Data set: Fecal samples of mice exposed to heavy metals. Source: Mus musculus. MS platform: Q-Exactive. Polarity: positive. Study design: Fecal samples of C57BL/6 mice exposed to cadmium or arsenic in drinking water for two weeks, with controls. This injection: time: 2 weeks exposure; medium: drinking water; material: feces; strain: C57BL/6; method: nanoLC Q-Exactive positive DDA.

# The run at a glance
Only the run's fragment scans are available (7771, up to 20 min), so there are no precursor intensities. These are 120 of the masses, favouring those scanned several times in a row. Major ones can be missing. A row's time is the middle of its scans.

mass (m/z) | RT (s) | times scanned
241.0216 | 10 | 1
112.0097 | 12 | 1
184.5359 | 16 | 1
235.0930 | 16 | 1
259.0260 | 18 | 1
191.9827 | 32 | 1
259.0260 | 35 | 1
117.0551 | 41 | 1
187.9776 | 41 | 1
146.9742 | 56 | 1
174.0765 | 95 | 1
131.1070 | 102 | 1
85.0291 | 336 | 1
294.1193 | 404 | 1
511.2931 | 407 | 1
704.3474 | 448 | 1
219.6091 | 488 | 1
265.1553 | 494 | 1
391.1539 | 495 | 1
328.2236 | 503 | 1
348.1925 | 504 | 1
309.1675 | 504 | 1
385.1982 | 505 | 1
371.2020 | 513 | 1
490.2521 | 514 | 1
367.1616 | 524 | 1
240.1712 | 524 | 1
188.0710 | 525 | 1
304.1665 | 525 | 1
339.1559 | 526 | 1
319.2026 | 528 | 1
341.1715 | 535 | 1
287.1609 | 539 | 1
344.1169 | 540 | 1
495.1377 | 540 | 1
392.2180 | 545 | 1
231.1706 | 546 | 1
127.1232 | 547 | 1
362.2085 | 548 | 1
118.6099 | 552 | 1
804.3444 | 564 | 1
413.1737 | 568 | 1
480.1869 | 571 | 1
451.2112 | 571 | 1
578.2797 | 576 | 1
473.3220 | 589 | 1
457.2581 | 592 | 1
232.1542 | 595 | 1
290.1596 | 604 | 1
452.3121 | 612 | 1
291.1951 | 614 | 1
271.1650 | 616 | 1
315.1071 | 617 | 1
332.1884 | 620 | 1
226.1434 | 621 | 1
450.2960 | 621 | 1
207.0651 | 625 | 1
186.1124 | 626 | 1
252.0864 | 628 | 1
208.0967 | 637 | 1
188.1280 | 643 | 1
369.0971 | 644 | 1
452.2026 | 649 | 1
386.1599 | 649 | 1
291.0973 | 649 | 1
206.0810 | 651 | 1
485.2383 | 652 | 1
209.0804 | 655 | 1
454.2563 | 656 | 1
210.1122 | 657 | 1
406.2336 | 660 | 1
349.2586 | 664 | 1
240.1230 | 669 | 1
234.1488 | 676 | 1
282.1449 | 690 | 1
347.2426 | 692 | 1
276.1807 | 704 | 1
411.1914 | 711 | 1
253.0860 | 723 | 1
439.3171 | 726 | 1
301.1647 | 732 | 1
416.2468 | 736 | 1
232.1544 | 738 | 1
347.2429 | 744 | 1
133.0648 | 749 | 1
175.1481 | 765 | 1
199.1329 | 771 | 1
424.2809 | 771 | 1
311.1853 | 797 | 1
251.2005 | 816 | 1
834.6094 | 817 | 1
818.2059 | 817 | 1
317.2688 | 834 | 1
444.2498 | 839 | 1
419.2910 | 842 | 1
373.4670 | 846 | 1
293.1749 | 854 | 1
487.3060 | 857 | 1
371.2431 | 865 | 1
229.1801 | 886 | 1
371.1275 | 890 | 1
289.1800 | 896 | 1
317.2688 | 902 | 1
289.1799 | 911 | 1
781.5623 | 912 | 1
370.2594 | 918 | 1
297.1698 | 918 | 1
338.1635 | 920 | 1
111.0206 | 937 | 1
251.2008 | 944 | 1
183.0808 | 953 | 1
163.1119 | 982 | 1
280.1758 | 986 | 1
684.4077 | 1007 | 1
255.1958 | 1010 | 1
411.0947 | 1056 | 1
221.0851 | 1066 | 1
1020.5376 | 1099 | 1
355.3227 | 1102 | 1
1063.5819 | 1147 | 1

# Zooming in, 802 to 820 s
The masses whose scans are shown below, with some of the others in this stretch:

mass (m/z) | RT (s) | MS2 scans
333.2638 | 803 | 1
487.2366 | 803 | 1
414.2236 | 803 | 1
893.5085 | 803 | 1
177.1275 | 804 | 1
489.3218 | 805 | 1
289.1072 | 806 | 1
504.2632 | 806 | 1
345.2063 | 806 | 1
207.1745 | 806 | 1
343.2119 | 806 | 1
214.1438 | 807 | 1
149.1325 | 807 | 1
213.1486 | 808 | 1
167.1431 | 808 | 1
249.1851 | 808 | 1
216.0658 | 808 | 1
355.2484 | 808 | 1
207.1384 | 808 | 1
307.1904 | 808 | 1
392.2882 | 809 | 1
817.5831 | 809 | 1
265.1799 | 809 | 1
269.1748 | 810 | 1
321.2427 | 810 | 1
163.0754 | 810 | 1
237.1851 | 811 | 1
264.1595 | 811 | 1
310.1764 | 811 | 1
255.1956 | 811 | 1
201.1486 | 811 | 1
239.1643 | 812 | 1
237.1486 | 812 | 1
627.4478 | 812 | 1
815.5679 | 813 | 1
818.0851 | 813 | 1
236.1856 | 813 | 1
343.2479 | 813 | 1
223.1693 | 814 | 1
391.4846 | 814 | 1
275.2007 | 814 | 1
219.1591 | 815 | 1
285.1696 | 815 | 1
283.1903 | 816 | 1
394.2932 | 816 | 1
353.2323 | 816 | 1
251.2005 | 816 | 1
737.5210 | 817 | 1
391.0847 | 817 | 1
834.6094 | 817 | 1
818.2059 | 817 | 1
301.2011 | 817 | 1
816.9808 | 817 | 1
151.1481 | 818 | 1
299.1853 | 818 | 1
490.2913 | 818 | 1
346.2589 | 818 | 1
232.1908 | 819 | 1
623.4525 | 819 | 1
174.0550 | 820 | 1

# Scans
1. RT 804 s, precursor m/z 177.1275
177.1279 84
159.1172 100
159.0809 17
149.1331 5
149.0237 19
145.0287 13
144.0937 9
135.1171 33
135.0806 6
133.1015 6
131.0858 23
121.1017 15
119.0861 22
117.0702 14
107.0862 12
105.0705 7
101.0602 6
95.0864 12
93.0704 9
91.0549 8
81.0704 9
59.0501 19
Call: The ion is C12H17O+.
Fragment ions:
- 59.0501 C3H7O+
- 81.0704 C6H9+
- 91.0549 C7H7+
- 93.0704 C7H9+
- 95.0864 C7H11+
- 105.0705 C8H9+
- 107.0862 C8H11+
- 117.0702 C9H9+
- 119.0861 C9H11+
- 121.1017 C9H13+
- 131.0858 C10H11+
- 133.1015 C10H13+
- 135.0806 C9H11O+
- 135.1171 C10H15+
- 149.1331 C11H17+
- 159.1172 C12H15+
- 177.1279 precursor

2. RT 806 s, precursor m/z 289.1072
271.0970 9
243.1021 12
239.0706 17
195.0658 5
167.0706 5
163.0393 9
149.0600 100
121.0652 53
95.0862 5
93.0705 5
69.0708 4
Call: C16H17O5+; most likely C16H16O5 as [M+H]+. No structure assigned.
Fragment ions:
- 69.0708 C5H9+
- 93.0705 C7H9+
- 95.0862 C7H11+
- 121.0652 C8H9O+
- 149.0600 C9H9O2+
- 163.0393 C9H7O3+
- 167.0706 C9H11O3+
- 195.0658 C10H11O4+
- 239.0706 C15H11O3+
- 243.1021 C15H15O3+
- 271.0970 C16H15O4+

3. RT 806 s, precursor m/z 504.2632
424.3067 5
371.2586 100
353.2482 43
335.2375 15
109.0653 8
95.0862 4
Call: Ion formula probably C24H42NO8S+.

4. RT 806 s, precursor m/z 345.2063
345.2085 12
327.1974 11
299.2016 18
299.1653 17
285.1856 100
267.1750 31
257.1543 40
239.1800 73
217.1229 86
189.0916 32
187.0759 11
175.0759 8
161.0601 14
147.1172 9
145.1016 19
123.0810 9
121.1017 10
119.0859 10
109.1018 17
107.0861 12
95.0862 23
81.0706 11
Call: The ion is C21H29O4+.
Fragment ions:
- 81.0706 C6H9+
- 95.0862 C7H11+
- 107.0861 C8H11+
- 109.1018 C8H13+
- 119.0859 C9H11+
- 121.1017 C9H13+
- 123.0810 C8H11O+
- 145.1016 C11H13+
- 147.1172 C11H15+
- 161.0601 C10H9O2+
- 175.0759 C11H11O2+
- 187.0759 C12H11O2+
- 189.0916 C12H13O2+
- 217.1229 C14H17O2+
- 239.1800 C18H23+
- 257.1543 C17H21O2+
- 267.1750 C19H23O+
- 285.1856 C19H25O2+
- 299.1653 C19H23O3+
- 299.2016 C20H27O2+
- 327.1974 C21H27O3+
- 345.2085 precursor

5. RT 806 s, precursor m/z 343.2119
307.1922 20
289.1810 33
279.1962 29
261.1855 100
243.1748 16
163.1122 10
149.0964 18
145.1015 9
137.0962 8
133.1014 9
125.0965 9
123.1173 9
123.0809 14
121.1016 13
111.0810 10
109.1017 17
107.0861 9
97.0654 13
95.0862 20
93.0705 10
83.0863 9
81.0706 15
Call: C18H31O6+; most likely C18H30O6 as [M+H]+. No structure assigned.
Fragment ions:
- 81.0706 C6H9+
- 83.0863 C6H11+
- 93.0705 C7H9+
- 95.0862 C7H11+
- 97.0654 C6H9O+
- 107.0861 C8H11+
- 109.1017 C8H13+
- 111.0810 C7H11O+
- 121.1016 C9H13+
- 123.0809 C8H11O+
- 123.1173 C9H15+
- 125.0965 C8H13O+
- 133.1014 C10H13+
- 137.0962 C9H13O+
- 145.1015 C11H13+
- 149.0964 C10H13O+
- 163.1122 C11H15O+
- 243.1748 C17H23O+
- 261.1855 C17H25O2+
- 279.1962 C17H27O3+
- 289.1810 C18H25O3+
- 307.1922 C18H27O4+

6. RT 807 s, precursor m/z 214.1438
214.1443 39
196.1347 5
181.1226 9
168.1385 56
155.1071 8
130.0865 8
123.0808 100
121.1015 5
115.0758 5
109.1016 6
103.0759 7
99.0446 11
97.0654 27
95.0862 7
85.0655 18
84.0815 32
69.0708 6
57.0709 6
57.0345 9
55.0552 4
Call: C11H20NO3+; most likely C11H19NO3 as [M+H]+. No structure assigned.
Fragment ions:
- 55.0552 C4H7+
- 57.0345 C3H5O+
- 57.0709 C4H9+
- 69.0708 C5H9+
- 84.0815 C5H10N+
- 85.0655 C5H9O+
- 95.0862 C7H11+
- 97.0654 C6H9O+
- 99.0446 C5H7O2+
- 103.0759 C5H11O2+
- 109.1016 C8H13+
- 115.0758 C6H11O2+
- 121.1015 C9H13+
- 123.0808 C8H11O+
- 130.0865 C6H12NO2+
- 155.1071 C9H15O2+
- 168.1385 C10H18NO+
- 196.1347 C11H18NO2+
- 214.1443 precursor

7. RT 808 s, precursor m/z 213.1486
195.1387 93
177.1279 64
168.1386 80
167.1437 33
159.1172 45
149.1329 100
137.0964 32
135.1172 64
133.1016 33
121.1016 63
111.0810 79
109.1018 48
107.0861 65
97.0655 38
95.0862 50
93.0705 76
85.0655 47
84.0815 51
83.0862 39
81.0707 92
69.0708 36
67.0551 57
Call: Neutral losses: H2O to 195.1387, 2 H2O to 177.1279, 3 H2O to 159.1172, CH2O2 + H2O to 149.1329. Fragments with one fitting formula: 149.1329 C11H17+, 135.1172 C10H15+, 121.1016 C9H13+, 111.0810 C7H11O+, 109.1018 C8H13+, 107.0861 C8H11+, 97.0655 C6H9O+, 95.0862 C7H11+, 93.0705 C7H9+, 85.0655 C5H9O+, 83.0862 C6H11+, 81.0707 C6H9+, 69.0708 C5H9+, 67.0551 C5H7+.

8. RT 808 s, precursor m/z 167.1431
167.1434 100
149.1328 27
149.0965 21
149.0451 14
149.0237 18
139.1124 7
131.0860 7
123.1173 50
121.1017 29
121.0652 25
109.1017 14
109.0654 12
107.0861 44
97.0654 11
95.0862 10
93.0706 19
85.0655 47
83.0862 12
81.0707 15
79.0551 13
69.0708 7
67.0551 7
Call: The ion is C11H19O+.
Fragment ions:
- 67.0551 C5H7+
- 69.0708 C5H9+
- 79.0551 C6H7+
- 81.0707 C6H9+
- 83.0862 C6H11+
- 85.0655 C5H9O+
- 93.0706 C7H9+
- 95.0862 C7H11+
- 97.0654 C6H9O+
- 107.0861 C8H11+
- 109.0654 C7H9O+
- 109.1017 C8H13+
- 121.1017 C9H13+
- 123.1173 C9H15+
- 139.1124 C9H15O+
- 149.1328 C11H17+
- 167.1434 precursor

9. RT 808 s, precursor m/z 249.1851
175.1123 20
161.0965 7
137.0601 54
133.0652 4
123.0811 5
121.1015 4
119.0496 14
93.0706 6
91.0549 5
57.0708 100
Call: C16H25O2+; most likely C16H24O2 as [M+H]+. No structure assigned.
Fragment ions:
- 57.0708 C4H9+
- 91.0549 C7H7+
- 93.0706 C7H9+
- 119.0496 C8H7O+
- 121.1015 C9H13+
- 123.0811 C8H11O+
- 133.0652 C9H9O+
- 137.0601 C8H9O2+
- 161.0965 C11H13O+
- 175.1123 C12H15O+

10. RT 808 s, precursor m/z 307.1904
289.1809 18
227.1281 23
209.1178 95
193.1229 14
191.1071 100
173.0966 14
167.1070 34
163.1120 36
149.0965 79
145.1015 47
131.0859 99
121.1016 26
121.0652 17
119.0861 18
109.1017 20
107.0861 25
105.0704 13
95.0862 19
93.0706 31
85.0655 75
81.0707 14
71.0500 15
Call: Appears at about the same time as scan 5, and together they fit one molecule, C18H30O6, as [M+H]+ there and [M+H-2H2O]+ here. The ion is then C18H27O4+.
Fragment ions:
- 71.0500 C4H7O+
- 81.0707 C6H9+
- 85.0655 C5H9O+
- 93.0706 C7H9+
- 95.0862 C7H11+
- 105.0704 C8H9+
- 107.0861 C8H11+
- 109.1017 C8H13+
- 119.0861 C9H11+
- 121.0652 C8H9O+
- 121.1016 C9H13+
- 131.0859 C10H11+
- 145.1015 C11H13+
- 149.0965 C10H13O+
- 163.1120 C11H15O+
- 167.1070 C10H15O2+
- 173.0966 C12H13O+
- 191.1071 C12H15O2+
- 193.1229 C12H17O2+
- 209.1178 C12H17O3+
- 227.1281 C12H19O4+
- 289.1809 C18H25O3+

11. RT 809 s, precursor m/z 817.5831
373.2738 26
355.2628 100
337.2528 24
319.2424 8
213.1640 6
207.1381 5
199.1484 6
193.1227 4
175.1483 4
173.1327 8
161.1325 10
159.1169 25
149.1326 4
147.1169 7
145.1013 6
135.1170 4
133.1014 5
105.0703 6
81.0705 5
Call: The ion is C48H81O10+. Class: Steroids and steroid derivatives.
Fragment ions:
- 81.0705 C6H9+
- 105.0703 C8H9+
- 133.1014 C10H13+
- 135.1170 C10H15+
- 145.1013 C11H13+
- 147.1169 C11H15+
- 149.1326 C11H17+
- 159.1169 C12H15+
- 161.1325 C12H17+
- 173.1327 C13H17+
- 175.1483 C13H19+
- 193.1227 C12H17O2+
- 199.1484 C15H19+
- 207.1381 C13H19O2+
- 213.1640 C16H21+
- 319.2424 C24H31+
- 337.2528 C24H33O+
- 355.2628 C24H35O2+
- 373.2738 C24H37O3+

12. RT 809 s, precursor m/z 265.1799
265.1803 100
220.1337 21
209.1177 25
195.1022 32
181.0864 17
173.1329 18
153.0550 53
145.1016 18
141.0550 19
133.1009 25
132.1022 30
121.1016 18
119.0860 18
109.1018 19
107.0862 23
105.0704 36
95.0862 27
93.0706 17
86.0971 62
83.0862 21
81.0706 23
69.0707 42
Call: Neutral losses: C4H8 to 209.1177. Fragments with one fitting formula: 173.1329 C13H17+, 145.1016 C11H13+, 133.1009 C10H13+, 121.1016 C9H13+, 119.0860 C9H11+, 109.1018 C8H13+, 107.0862 C8H11+, 105.0704 C8H9+, 95.0862 C7H11+, 93.0706 C7H9+, 86.0971 C5H12N+, 83.0862 C6H11+, 81.0706 C6H9+, 69.0707 C5H9+.

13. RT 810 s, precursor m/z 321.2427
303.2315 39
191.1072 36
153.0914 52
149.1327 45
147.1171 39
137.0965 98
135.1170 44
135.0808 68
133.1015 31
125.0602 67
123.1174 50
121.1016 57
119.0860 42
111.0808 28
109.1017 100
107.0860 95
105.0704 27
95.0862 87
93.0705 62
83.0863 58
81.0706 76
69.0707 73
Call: The ion is C20H33O3+.
Fragment ions:
- 69.0707 C5H9+
- 81.0706 C6H9+
- 83.0863 C6H11+
- 93.0705 C7H9+
- 95.0862 C7H11+
- 105.0704 C8H9+
- 107.0860 C8H11+
- 109.1017 C8H13+
- 111.0808 C7H11O+
- 119.0860 C9H11+
- 121.1016 C9H13+
- 123.1174 C9H15+
- 125.0602 C7H9O2+
- 133.1015 C10H13+
- 135.0808 C9H11O+
- 135.1170 C10H15+
- 137.0965 C9H13O+
- 147.1171 C11H15+
- 149.1327 C11H17+
- 153.0914 C9H13O2+
- 191.1072 C12H15O2+
- 303.2315 C20H31O2+

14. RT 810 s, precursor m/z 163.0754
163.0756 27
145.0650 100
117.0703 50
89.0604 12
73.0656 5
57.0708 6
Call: C10H11O2+; most likely C10H10O2 as [M+H]+. No structure assigned.
Fragment ions:
- 117.0703 C9H9+
- 145.0650 C10H9O+
- 163.0756 precursor

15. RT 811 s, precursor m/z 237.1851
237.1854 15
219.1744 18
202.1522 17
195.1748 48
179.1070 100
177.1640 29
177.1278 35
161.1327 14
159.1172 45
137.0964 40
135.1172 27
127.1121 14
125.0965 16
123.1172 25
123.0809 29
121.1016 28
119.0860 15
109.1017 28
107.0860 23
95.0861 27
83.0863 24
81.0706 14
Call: The ion is C15H25O2+.
Fragment ions:
- 81.0706 C6H9+
- 83.0863 C6H11+
- 95.0861 C7H11+
- 107.0860 C8H11+
- 109.1017 C8H13+
- 119.0860 C9H11+
- 121.1016 C9H13+
- 123.0809 C8H11O+
- 123.1172 C9H15+
- 125.0965 C8H13O+
- 127.1121 C8H15O+
- 135.1172 C10H15+
- 137.0964 C9H13O+
- 159.1172 C12H15+
- 161.1327 C12H17+
- 177.1278 C12H17O+
- 177.1640 C13H21+
- 179.1070 C11H15O2+
- 195.1748 C13H23O+
- 219.1744 C15H23O+
- 237.1854 precursor

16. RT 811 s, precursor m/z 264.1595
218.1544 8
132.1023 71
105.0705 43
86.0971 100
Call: C15H22NO3+; most likely C15H21NO3 as [M+H]+. No structure assigned.
Fragment ions:
- 86.0971 C5H12N+
- 105.0705 C8H9+
- 132.1023 C6H14NO2+
- 218.1544 C14H20NO+

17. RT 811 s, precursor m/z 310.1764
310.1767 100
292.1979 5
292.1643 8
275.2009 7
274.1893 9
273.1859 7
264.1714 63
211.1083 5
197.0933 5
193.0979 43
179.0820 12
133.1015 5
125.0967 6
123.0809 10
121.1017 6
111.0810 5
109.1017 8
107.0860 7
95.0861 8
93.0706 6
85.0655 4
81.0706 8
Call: C15H24N3O4+; most likely C15H23N3O4 as [M+H]+. No structure assigned.
Fragment ions:
- 81.0706 C6H9+
- 85.0655 C5H9O+
- 93.0706 C7H9+
- 95.0861 C7H11+
- 107.0860 C8H11+
- 109.1017 C8H13+
- 111.0810 C7H11O+
- 121.1017 C9H13+
- 123.0809 C8H11O+
- 125.0967 C8H13O+
- 133.1015 C10H13+
- 179.0820 C9H11N2O2+
- 193.0979 C10H13N2O2+
- 197.0933 C9H13N2O3+
- 211.1083 C10H15N2O3+
- 264.1714 C14H22N3O2+
- 310.1767 precursor

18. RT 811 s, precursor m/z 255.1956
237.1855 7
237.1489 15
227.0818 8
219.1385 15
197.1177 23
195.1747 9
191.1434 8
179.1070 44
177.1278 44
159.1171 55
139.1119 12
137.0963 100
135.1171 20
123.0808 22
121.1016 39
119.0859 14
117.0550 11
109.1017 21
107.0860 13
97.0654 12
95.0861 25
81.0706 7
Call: The ion is C15H27O3+.
Fragment ions:
- 81.0706 C6H9+
- 95.0861 C7H11+
- 97.0654 C6H9O+
- 107.0860 C8H11+
- 109.1017 C8H13+
- 117.0550 C5H9O3+
- 119.0859 C9H11+
- 121.1016 C9H13+
- 123.0808 C8H11O+
- 135.1171 C10H15+
- 137.0963 C9H13O+
- 139.1119 C9H15O+
- 159.1171 C12H15+
- 177.1278 C12H17O+
- 191.1434 C13H19O+
- 195.1747 C13H23O+
- 197.1177 C11H17O3+
- 237.1855 C15H25O2+

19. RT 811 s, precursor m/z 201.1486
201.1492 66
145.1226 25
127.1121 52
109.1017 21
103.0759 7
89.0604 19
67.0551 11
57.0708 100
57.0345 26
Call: The ion is C11H21O3+.
Fragment ions:
- 57.0345 C3H5O+
- 57.0708 C4H9+
- 67.0551 C5H7+
- 103.0759 C5H11O2+
- 109.1017 C8H13+
- 127.1121 C8H15O+
- 145.1226 C8H17O2+
- 201.1492 precursor

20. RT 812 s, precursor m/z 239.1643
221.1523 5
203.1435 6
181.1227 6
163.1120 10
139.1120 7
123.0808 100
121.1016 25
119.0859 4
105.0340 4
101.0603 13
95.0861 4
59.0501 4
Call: The ion is C14H23O3+.
Fragment ions:
- 59.0501 C3H7O+
- 95.0861 C7H11+
- 101.0603 C5H9O2+
- 105.0340 C7H5O+
- 119.0859 C9H11+
- 121.1016 C9H13+
- 123.0808 C8H11O+
- 139.1120 C9H15O+
- 163.1120 C11H15O+
- 181.1227 C11H17O2+
- 203.1435 C14H19O+

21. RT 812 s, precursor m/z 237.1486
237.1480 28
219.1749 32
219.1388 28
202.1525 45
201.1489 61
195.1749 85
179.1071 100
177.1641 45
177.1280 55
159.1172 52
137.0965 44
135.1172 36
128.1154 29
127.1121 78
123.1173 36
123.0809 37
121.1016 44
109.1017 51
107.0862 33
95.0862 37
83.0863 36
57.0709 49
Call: C14H21O3+; most likely C14H20O3 as [M+H]+. No structure assigned.
Fragment ions:
- 57.0709 C4H9+
- 83.0863 C6H11+
- 95.0862 C7H11+
- 107.0862 C8H11+
- 109.1017 C8H13+
- 121.1016 C9H13+
- 123.0809 C8H11O+
- 123.1173 C9H15+
- 127.1121 C8H15O+
- 135.1172 C10H15+
- 137.0965 C9H13O+
- 159.1172 C12H15+
- 177.1280 C12H17O+
- 179.1071 C11H15O2+
- 219.1388 C14H19O2+
- 237.1480 precursor

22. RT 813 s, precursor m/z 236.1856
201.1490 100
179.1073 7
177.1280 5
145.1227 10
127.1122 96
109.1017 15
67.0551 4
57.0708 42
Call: The ion is C11H26NO4+.
Fragment ions:
- 57.0708 C4H9+
- 67.0551 C5H7+
- 109.1017 C8H13+
- 127.1122 C8H15O+
- 145.1227 C8H17O2+
- 201.1490 C11H21O3+

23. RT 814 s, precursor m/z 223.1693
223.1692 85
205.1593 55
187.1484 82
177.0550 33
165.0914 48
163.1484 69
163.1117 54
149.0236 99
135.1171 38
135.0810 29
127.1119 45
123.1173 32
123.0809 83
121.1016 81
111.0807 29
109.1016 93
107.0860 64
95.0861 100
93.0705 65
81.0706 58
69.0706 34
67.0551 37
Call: The ion is C14H23O2+.
Fragment ions:
- 67.0551 C5H7+
- 69.0706 C5H9+
- 81.0706 C6H9+
- 93.0705 C7H9+
- 95.0861 C7H11+
- 107.0860 C8H11+
- 109.1016 C8H13+
- 111.0807 C7H11O+
- 121.1016 C9H13+
- 123.0809 C8H11O+
- 123.1173 C9H15+
- 127.1119 C8H15O+
- 135.0810 C9H11O+
- 135.1171 C10H15+
- 163.1117 C11H15O+
- 163.1484 C12H19+
- 165.0914 C10H13O2+
- 187.1484 C14H19+
- 205.1593 C14H21O+
- 223.1692 precursor

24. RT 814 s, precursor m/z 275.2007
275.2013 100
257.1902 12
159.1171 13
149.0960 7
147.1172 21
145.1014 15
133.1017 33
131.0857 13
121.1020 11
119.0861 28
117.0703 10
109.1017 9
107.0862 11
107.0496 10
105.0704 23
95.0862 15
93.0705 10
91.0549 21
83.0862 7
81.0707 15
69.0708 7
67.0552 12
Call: The ion is C18H27O2+.
Fragment ions:
- 67.0552 C5H7+
- 69.0708 C5H9+
- 81.0707 C6H9+
- 83.0862 C6H11+
- 91.0549 C7H7+
- 93.0705 C7H9+
- 95.0862 C7H11+
- 105.0704 C8H9+
- 107.0496 C7H7O+
- 107.0862 C8H11+
- 109.1017 C8H13+
- 117.0703 C9H9+
- 119.0861 C9H11+
- 121.1020 C9H13+
- 131.0857 C10H11+
- 133.1017 C10H13+
- 145.1014 C11H13+
- 147.1172 C11H15+
- 149.0960 C10H13O+
- 159.1171 C12H15+
- 257.1902 C18H25O+
- 275.2013 precursor

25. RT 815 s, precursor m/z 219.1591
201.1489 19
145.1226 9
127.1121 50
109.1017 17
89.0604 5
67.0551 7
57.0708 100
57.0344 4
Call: [M+H]+ of MG 8:0, C11H22O4; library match, given at the level the spectrum supports. The spectrum gives chain length, not branching or attachment site.
Fragment ions:
- 57.0344 C3H5O+
- 57.0708 C4H9+
- 67.0551 C5H7+
- 89.0604 C4H9O2+
- 109.1017 C8H13+
- 127.1121 C8H15O+
- 145.1226 C8H17O2+
- 201.1489 C11H21O3+

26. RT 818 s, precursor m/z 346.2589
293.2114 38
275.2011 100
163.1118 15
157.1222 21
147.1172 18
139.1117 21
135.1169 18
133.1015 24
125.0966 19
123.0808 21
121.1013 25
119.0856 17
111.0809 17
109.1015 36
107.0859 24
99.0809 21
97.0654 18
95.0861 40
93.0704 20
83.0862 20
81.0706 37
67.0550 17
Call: A weak lead: FA 18:2;O3, C18H32O5, [M+NH4]+.
Fragment ions:
- 67.0550 C5H7+
- 81.0706 C6H9+
- 83.0862 C6H11+
- 93.0704 C7H9+
- 95.0861 C7H11+
- 97.0654 C6H9O+
- 99.0809 C6H11O+
- 107.0859 C8H11+
- 109.1015 C8H13+
- 111.0809 C7H11O+
- 119.0856 C9H11+
- 121.1013 C9H13+
- 123.0808 C8H11O+
- 125.0966 C8H13O+
- 133.1015 C10H13+
- 135.1169 C10H15+
- 139.1117 C9H15O+
- 147.1172 C11H15+
- 157.1222 C9H17O2+
- 163.1118 C11H15O+
- 275.2011 C18H27O2+
- 293.2114 C18H29O3+

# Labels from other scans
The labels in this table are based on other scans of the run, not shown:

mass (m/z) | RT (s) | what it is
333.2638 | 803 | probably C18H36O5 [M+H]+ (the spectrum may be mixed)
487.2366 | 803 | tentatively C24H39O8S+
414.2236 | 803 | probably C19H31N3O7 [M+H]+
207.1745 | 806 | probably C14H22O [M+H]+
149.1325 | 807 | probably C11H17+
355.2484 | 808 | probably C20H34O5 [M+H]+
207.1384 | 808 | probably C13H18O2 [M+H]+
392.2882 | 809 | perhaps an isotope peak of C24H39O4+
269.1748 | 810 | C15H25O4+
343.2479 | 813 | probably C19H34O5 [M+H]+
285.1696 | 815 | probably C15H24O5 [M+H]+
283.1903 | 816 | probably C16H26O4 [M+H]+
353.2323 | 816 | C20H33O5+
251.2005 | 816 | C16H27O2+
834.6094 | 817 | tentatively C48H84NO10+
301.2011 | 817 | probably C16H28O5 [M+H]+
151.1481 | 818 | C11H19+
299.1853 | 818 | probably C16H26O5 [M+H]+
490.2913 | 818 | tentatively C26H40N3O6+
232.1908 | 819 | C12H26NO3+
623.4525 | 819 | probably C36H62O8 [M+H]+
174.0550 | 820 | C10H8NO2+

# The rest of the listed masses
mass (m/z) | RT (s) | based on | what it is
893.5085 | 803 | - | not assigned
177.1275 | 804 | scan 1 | C12H17O+
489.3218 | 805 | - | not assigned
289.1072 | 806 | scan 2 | probably C16H16O5 [M+H]+
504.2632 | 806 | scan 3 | tentatively C24H42NO8S+
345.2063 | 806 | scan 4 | C21H29O4+
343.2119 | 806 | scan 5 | probably C18H30O6 [M+H]+
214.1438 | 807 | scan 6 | probably C11H19NO3 [M+H]+
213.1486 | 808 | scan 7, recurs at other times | not assigned (perhaps background, or a peak's tail)
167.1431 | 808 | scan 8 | C11H19O+
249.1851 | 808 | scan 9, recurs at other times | probably C16H24O2 [M+H]+ (perhaps background, or a peak's tail)
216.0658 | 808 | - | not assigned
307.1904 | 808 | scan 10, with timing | probably [M+H-2H2O]+ of the molecule that gives 343.2119 (C18H30O6)
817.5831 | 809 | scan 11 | C48H81O10+
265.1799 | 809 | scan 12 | not assigned
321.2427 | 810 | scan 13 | C20H33O3+
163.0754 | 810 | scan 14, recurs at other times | probably C10H10O2 [M+H]+ (perhaps background, or a peak's tail)
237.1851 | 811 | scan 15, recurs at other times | C15H25O2+ (perhaps background, or a peak's tail)
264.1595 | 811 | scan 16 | probably C15H21NO3 [M+H]+
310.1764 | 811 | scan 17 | probably C15H23N3O4 [M+H]+
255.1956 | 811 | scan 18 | C15H27O3+
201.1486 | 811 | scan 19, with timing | probably [M+H-H2O]+ of the molecule that gives 219.1591 (putatively MG 8:0)
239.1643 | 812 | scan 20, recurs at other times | C14H23O3+ (perhaps background, or a peak's tail)
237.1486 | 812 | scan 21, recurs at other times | probably C14H20O3 [M+H]+ (perhaps background, or a peak's tail)
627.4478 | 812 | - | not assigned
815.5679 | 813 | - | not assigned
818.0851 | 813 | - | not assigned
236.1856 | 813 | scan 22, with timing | probably [M+NH4]+ of the molecule that gives 219.1591 (putatively MG 8:0)
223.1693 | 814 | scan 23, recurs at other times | C14H23O2+ (perhaps background, or a peak's tail)
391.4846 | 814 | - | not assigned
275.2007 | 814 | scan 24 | C18H27O2+
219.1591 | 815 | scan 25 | putatively MG 8:0, C11H22O4 [M+H]+
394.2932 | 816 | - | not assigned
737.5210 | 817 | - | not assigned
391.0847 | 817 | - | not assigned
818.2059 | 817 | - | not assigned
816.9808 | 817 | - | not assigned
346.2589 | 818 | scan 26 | tentatively FA 18:2;O3, C18H32O5 [M+NH4]+

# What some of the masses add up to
- At 806 s, 2 masses probably come from one molecule, C18H30O6: 343.2119 [M+H]+ and 307.1904 [M+H-2H2O]+.
- At 815 s, 3 masses probably come from one molecule, putatively MG 8:0 (C11H22O4): 219.1591 [M+H]+, 236.1856 [M+NH4]+ and 201.1486 [M+H-H2O]+.